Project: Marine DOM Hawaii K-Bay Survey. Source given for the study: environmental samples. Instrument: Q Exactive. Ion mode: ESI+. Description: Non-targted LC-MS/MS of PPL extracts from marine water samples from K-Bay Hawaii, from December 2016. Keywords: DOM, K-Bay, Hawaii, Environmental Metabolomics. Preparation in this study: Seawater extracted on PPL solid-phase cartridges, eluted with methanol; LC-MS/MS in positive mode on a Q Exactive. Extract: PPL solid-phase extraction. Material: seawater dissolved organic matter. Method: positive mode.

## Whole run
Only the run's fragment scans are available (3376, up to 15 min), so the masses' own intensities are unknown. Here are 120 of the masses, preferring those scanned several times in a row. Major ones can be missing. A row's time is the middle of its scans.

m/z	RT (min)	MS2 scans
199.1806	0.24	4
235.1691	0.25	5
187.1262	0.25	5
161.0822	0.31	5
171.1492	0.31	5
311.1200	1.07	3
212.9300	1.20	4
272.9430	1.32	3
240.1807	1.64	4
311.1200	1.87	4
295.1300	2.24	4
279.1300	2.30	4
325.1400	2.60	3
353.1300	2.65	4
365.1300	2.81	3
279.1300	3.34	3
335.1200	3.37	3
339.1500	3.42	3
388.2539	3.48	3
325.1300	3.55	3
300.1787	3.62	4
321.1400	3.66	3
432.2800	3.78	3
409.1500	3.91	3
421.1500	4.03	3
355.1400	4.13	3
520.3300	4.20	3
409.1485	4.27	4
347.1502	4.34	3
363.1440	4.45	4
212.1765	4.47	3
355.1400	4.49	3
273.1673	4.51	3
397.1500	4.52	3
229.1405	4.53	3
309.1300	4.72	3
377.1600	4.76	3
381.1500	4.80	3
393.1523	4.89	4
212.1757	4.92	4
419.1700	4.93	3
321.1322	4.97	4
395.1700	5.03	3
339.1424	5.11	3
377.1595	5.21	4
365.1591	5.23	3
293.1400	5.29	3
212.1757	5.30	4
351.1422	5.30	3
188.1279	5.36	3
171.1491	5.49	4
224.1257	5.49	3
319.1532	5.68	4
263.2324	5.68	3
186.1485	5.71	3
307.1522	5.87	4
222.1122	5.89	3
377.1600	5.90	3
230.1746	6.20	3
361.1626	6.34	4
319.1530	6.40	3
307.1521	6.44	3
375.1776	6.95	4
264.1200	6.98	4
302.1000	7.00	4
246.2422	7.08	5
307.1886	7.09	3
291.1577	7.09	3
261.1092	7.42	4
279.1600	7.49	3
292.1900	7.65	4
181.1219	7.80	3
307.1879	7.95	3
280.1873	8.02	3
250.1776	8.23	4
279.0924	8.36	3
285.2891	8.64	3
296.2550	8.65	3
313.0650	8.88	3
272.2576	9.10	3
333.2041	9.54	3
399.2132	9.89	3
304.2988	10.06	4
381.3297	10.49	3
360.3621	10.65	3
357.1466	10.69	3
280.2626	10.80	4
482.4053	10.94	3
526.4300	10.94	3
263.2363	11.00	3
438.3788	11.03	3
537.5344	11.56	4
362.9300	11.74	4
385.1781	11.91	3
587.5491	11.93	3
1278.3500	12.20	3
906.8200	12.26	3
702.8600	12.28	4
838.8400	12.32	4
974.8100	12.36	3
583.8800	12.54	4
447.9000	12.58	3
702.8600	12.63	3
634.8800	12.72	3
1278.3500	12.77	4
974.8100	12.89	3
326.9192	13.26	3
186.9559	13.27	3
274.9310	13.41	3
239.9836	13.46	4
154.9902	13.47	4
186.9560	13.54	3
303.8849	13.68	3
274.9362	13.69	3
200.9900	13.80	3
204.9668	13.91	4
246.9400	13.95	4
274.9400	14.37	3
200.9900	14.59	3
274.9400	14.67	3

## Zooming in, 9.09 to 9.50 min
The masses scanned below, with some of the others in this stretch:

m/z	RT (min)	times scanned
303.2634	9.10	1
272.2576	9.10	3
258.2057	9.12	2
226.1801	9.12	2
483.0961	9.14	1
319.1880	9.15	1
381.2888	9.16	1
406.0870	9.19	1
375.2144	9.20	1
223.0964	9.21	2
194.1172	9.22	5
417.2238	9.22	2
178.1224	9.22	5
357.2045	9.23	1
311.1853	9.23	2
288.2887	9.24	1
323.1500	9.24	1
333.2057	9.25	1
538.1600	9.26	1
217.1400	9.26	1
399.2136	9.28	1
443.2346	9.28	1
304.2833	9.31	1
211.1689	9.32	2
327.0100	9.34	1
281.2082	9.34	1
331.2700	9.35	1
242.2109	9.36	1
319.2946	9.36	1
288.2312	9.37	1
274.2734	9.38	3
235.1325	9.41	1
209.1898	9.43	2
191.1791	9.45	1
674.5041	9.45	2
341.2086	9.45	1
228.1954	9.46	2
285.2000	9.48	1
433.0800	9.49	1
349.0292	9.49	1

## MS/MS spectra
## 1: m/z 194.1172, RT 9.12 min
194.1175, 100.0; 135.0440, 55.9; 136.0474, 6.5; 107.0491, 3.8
Ion formula C11H16NO2+; adduct and structure open. (p = 0.99)

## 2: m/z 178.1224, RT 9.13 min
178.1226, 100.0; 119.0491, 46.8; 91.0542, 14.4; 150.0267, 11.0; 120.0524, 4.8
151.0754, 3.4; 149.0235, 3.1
Fragments: 119.0491 C8H7O+, 91.0542 C7H7+. Ion formula C11H16NO+; adduct and structure open. (p = 1.00).
Ranked candidates for C11H16NO [M]+: trimethyl(phenacyl)azanium, C[N+](C)(C)CC(=O)c1ccccc1 (51%); something else (49%)

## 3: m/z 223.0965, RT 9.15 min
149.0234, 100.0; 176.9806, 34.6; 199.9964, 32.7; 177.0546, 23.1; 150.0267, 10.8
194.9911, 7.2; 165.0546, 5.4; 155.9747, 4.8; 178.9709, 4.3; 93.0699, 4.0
Diethyl phthalate, CCOC(=O)c1ccccc1C(=O)OCC; C12H14O4, [M+H]+. No standard was run. (p = 0.91).
Ranked candidates for C12H14O4 [M+H]+: Diethyl phthalate, CCOC(=O)c1ccccc1C(=O)OCC (91%); something else (9%)

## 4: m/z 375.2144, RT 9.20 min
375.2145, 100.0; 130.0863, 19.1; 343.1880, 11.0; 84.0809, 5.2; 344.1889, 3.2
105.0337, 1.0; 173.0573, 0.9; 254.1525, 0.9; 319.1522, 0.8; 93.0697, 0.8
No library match. No formula scored well. Precursor loses CH4O to 343.1880. Small ions: 130.0863 C6H12NO2+, 84.0809 C5H10N+. Often a marker: 84.0809 (lysine or pipecolate immonium); isomers are possible.

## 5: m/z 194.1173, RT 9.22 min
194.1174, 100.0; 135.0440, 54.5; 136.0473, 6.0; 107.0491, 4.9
Ion formula C11H16NO2+; adduct and structure open. (p = 0.99)

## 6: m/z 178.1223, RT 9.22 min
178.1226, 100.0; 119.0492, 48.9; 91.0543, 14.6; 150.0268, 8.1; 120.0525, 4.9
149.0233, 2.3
Ion formula C11H16NO+; adduct and structure open. (p = 1.00).
Ranked candidates for C11H16NO [M]+: trimethyl(phenacyl)azanium, C[N+](C)(C)CC(=O)c1ccccc1 (51%); something else (49%)

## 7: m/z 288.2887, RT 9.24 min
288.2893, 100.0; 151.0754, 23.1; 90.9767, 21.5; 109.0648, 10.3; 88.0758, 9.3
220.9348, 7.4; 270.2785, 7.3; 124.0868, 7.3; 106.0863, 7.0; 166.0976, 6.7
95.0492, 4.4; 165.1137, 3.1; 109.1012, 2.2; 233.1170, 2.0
Tentative composition C17H38NO2+.

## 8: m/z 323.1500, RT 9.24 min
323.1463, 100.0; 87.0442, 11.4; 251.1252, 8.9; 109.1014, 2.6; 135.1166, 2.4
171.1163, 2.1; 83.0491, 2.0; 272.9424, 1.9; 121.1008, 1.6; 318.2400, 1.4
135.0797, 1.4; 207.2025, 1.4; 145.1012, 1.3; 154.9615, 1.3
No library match. No formula scored well. Small ions: 171.1163 C13H15+, 135.1166 C10H15+, 109.1014 C8H13+, 87.0442 C4H7O2+, 83.0491 C5H7O+.

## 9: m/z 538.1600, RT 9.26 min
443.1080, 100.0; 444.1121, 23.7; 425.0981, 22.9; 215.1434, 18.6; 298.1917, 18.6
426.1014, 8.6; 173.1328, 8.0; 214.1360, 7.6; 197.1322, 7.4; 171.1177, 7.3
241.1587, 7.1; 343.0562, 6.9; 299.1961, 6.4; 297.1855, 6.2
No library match. No formula scored well. Small ions: 173.1328 C13H17+, 171.1177 C13H15+.

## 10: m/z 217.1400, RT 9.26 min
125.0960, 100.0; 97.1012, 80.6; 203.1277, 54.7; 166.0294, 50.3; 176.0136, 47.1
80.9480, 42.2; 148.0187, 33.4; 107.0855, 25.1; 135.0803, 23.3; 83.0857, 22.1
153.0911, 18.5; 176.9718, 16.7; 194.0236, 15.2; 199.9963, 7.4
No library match. No formula scored well.

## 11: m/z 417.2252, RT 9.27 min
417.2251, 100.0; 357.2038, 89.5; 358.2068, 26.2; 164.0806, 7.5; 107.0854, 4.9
Assigned ions: 357.2038 C20H30NaO4+, 107.0854 C8H11+. Ion C22H34NaO6+, likely [M+Na]+ of C22H34O6; structure open. (p = 0.91)

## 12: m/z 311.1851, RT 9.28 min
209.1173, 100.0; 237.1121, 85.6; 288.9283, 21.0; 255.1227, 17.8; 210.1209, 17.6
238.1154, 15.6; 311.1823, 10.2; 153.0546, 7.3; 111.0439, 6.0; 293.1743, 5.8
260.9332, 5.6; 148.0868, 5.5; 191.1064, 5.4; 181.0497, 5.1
Assigned ions: 255.1227 C13H19O5+, 237.1121 C13H17O4+, 209.1173 C12H17O3+, 153.0546 C8H9O3+. Ion C17H27O5+, likely [M+H]+ of C17H26O5; structure open. (p = 0.81)

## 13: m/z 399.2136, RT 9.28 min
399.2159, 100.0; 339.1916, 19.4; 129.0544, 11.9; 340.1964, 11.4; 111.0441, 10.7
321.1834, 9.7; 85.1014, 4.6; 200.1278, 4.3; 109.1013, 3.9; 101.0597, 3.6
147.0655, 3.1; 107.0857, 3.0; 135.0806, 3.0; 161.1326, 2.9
Tentative composition C22H32NaO5+. (p = 0.84). Likely class: Prenol lipids.
Ranked candidates for C22H32O5 [M+Na]+: C=C1C(=O)C23C(O)CC4C(C)(C)CCC(OC(C)=O)C4(C)C2CCC1C3O (16%); CC(=O)OC1CC2C(C)(C)CCC(O)C2(C)C2CC(=O)C3(CO)C=CC12C3 (5%); CC(=O)OC1CC(C)C(C)(CCC2=CC(=O)OC2)C2CCC3OC3(C)C12C (4%); something else (75%)

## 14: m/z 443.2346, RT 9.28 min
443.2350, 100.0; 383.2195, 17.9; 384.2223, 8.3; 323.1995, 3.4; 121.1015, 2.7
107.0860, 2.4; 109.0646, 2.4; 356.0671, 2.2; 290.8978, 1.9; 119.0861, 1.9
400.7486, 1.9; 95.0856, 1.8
Assigned product ions: 323.1995 C22H27O2+, 121.1015 C9H13+, 107.0860 C8H11+. Tentative composition C27H36ClO3+.

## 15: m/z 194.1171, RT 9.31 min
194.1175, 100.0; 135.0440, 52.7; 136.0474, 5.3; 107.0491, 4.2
Ion formula C11H16NO2+; adduct and structure open. (p = 0.99)

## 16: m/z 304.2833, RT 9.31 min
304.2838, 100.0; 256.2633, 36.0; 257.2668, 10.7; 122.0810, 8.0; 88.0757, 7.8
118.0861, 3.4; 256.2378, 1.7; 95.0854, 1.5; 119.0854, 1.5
Fragment formulas: 256.2633 C16H34NO+, 122.0810 C4H12NO3+, 88.0757 C4H10NO+. [M+H]+ of C17H37NO3; a weak lead is N,N-bis(2-hydroxyethyl)tridecan-1-amine oxide, CCCCCCCCCCCCC[N+]([O-])(CCO)CCO or something close to it. (p = 0.66)

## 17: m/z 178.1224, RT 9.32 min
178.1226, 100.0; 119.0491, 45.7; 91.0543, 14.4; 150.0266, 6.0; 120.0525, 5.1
Ion formula C11H16NO+; adduct and structure open. (p = 1.00).
Ranked candidates for C11H16NO [M]+: trimethyl(phenacyl)azanium, C[N+](C)(C)CC(=O)c1ccccc1 (51%); something else (49%)

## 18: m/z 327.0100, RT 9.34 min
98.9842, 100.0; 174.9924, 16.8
Tentative composition C9H19Cl3O4P+. (p = 0.80).
Ranked candidates for C9H18Cl3O4P [M+H]+: Tris(2-chloropropyl) phosphate, CC(Cl)COP(=O)(OCC(C)Cl)OCC(C)Cl (39%); Tris(1-chloro-2-propyl)phosphate, CC(CCl)OP(=O)(OC(C)CCl)OC(C)CCl (17%); bis(1-chloropropan-2-yl) 2-chloropropyl phosphate, CC(Cl)COP(=O)(OC(C)CCl)OC(C)CCl (6%); 1-chloropropan-2-yl bis(2-chloropropyl) phosphate, CC(Cl)COP(=O)(OCC(C)Cl)OC(C)CCl (4%); Tris(3-chloropropyl) phosphate, O=P(OCCCCl)(OCCCCl)OCCCCl (4%); something else (30%)

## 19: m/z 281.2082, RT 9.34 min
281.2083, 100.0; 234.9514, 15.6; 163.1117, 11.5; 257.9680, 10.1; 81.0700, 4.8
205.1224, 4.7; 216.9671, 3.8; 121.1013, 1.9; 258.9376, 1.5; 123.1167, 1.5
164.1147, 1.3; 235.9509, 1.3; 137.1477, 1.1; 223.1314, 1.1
Tentative composition C15H30NaO3+. Another ion of the same compound would help confirm this.

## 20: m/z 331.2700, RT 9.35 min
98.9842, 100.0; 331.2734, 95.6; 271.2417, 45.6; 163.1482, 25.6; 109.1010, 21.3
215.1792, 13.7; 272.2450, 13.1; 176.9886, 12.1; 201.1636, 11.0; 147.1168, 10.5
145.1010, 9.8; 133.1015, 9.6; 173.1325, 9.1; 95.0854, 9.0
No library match. No formula scored well. Small ions: 109.1010 C8H13+, 95.0854 C7H11+.

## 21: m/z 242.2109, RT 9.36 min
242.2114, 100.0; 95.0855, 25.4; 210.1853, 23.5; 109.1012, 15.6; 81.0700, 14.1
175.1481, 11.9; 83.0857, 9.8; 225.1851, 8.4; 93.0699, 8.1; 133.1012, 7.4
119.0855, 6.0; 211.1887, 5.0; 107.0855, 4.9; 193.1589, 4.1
Assigned ions: 210.1853 C13H24NO+, 175.1481 C13H19+, 109.1012 C8H13+, 95.0855 C7H11+, 83.0857 C6H11+, 81.0700 C6H9+. Ion formula C14H28NO2+; adduct and structure open. (p = 1.00)

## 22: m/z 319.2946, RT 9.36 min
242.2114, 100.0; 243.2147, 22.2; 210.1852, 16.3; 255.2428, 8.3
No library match. Ranked ion formulas (unconfirmed): C17H39N2O3+ 0.10.

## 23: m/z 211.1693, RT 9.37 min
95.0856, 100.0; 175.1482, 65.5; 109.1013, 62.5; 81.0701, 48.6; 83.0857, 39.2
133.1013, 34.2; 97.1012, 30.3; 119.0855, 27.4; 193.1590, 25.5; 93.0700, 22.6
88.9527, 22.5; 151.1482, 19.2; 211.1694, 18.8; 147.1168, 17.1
Peaks explained: 175.1482 C13H19+, 133.1013 C10H13+, 109.1013 C8H13+, 95.0856 C7H11+, 83.0857 C6H11+, 81.0701 C6H9+. Ion formula C13H23O2+; adduct and structure open. (p = 1.00)

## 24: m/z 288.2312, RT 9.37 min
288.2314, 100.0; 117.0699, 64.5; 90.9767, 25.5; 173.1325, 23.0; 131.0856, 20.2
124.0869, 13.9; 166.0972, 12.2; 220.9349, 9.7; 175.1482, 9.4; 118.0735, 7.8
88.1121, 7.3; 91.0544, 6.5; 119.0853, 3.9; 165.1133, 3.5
Fragment formulas: 173.1325 C13H17+, 131.0856 C10H11+, 117.0699 C9H9+. Ion C19H30NO+, likely [M+H]+ of C19H29NO; structure open. (p = 0.77)

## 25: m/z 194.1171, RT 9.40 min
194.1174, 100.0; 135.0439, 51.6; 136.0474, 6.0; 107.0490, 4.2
Fragments: 135.0439 C8H7O2+, 107.0490 C7H7O+. Ion formula C11H16NO2+; adduct and structure open. (p = 0.99)

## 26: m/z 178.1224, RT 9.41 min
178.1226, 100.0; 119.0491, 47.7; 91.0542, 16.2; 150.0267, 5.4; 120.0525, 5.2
Fragment formulas: 119.0491 C8H7O+, 91.0542 C7H7+. Ion formula C11H16NO+; adduct and structure open. (p = 1.00).
Ranked candidates for C11H16NO [M]+: trimethyl(phenacyl)azanium, C[N+](C)(C)CC(=O)c1ccccc1 (51%); something else (49%)

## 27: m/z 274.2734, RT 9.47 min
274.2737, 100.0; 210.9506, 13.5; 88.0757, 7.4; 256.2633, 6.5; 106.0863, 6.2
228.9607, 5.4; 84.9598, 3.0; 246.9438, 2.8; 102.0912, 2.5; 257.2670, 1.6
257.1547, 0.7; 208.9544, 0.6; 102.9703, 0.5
Ion formula C16H36NO2+; adduct and structure open.

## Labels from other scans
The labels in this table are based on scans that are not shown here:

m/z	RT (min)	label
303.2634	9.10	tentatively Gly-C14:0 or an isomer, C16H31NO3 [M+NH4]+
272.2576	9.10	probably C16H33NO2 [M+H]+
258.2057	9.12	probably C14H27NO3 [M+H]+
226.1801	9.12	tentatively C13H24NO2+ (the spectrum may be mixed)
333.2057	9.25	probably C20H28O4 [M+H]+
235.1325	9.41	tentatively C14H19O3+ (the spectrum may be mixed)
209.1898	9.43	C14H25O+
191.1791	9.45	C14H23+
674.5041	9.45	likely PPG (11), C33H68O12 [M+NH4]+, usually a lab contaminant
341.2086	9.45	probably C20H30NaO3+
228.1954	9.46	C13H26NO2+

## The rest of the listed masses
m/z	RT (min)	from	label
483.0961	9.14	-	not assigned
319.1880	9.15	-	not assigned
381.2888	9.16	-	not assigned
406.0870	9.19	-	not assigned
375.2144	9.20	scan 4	not assigned
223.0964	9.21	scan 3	Diethyl phthalate, C12H14O4 [M+H]+, usually a lab contaminant
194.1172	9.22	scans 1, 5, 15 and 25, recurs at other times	C11H16NO2+ (perhaps background, or a peak's tail)
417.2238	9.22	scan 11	probably C22H34O6 [M+Na]+
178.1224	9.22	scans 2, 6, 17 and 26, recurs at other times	C11H16NO+ (perhaps background, or a peak's tail)
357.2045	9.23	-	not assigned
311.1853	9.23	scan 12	probably C17H26O5 [M+H]+
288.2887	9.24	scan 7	tentatively C17H38NO2+
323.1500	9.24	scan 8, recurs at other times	not assigned (perhaps background, or a peak's tail)
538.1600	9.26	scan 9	not assigned
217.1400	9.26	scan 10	not assigned
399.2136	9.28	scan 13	tentatively C22H32NaO5+
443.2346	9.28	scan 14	tentatively C27H36ClO3+
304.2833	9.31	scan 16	tentatively N,N-bis(2-hydroxyethyl)tridecan-1-amine oxide or an isomer, C17H37NO3 [M+H]+, usually a lab contaminant
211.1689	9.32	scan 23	C13H23O2+
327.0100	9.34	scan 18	tentatively C9H19Cl3O4P+
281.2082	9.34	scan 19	tentatively C15H30NaO3+
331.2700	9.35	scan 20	not assigned
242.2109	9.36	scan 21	C14H28NO2+
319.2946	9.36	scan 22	not assigned
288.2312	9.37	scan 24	probably C19H29NO [M+H]+
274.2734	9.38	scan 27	probably C16H36NO2+
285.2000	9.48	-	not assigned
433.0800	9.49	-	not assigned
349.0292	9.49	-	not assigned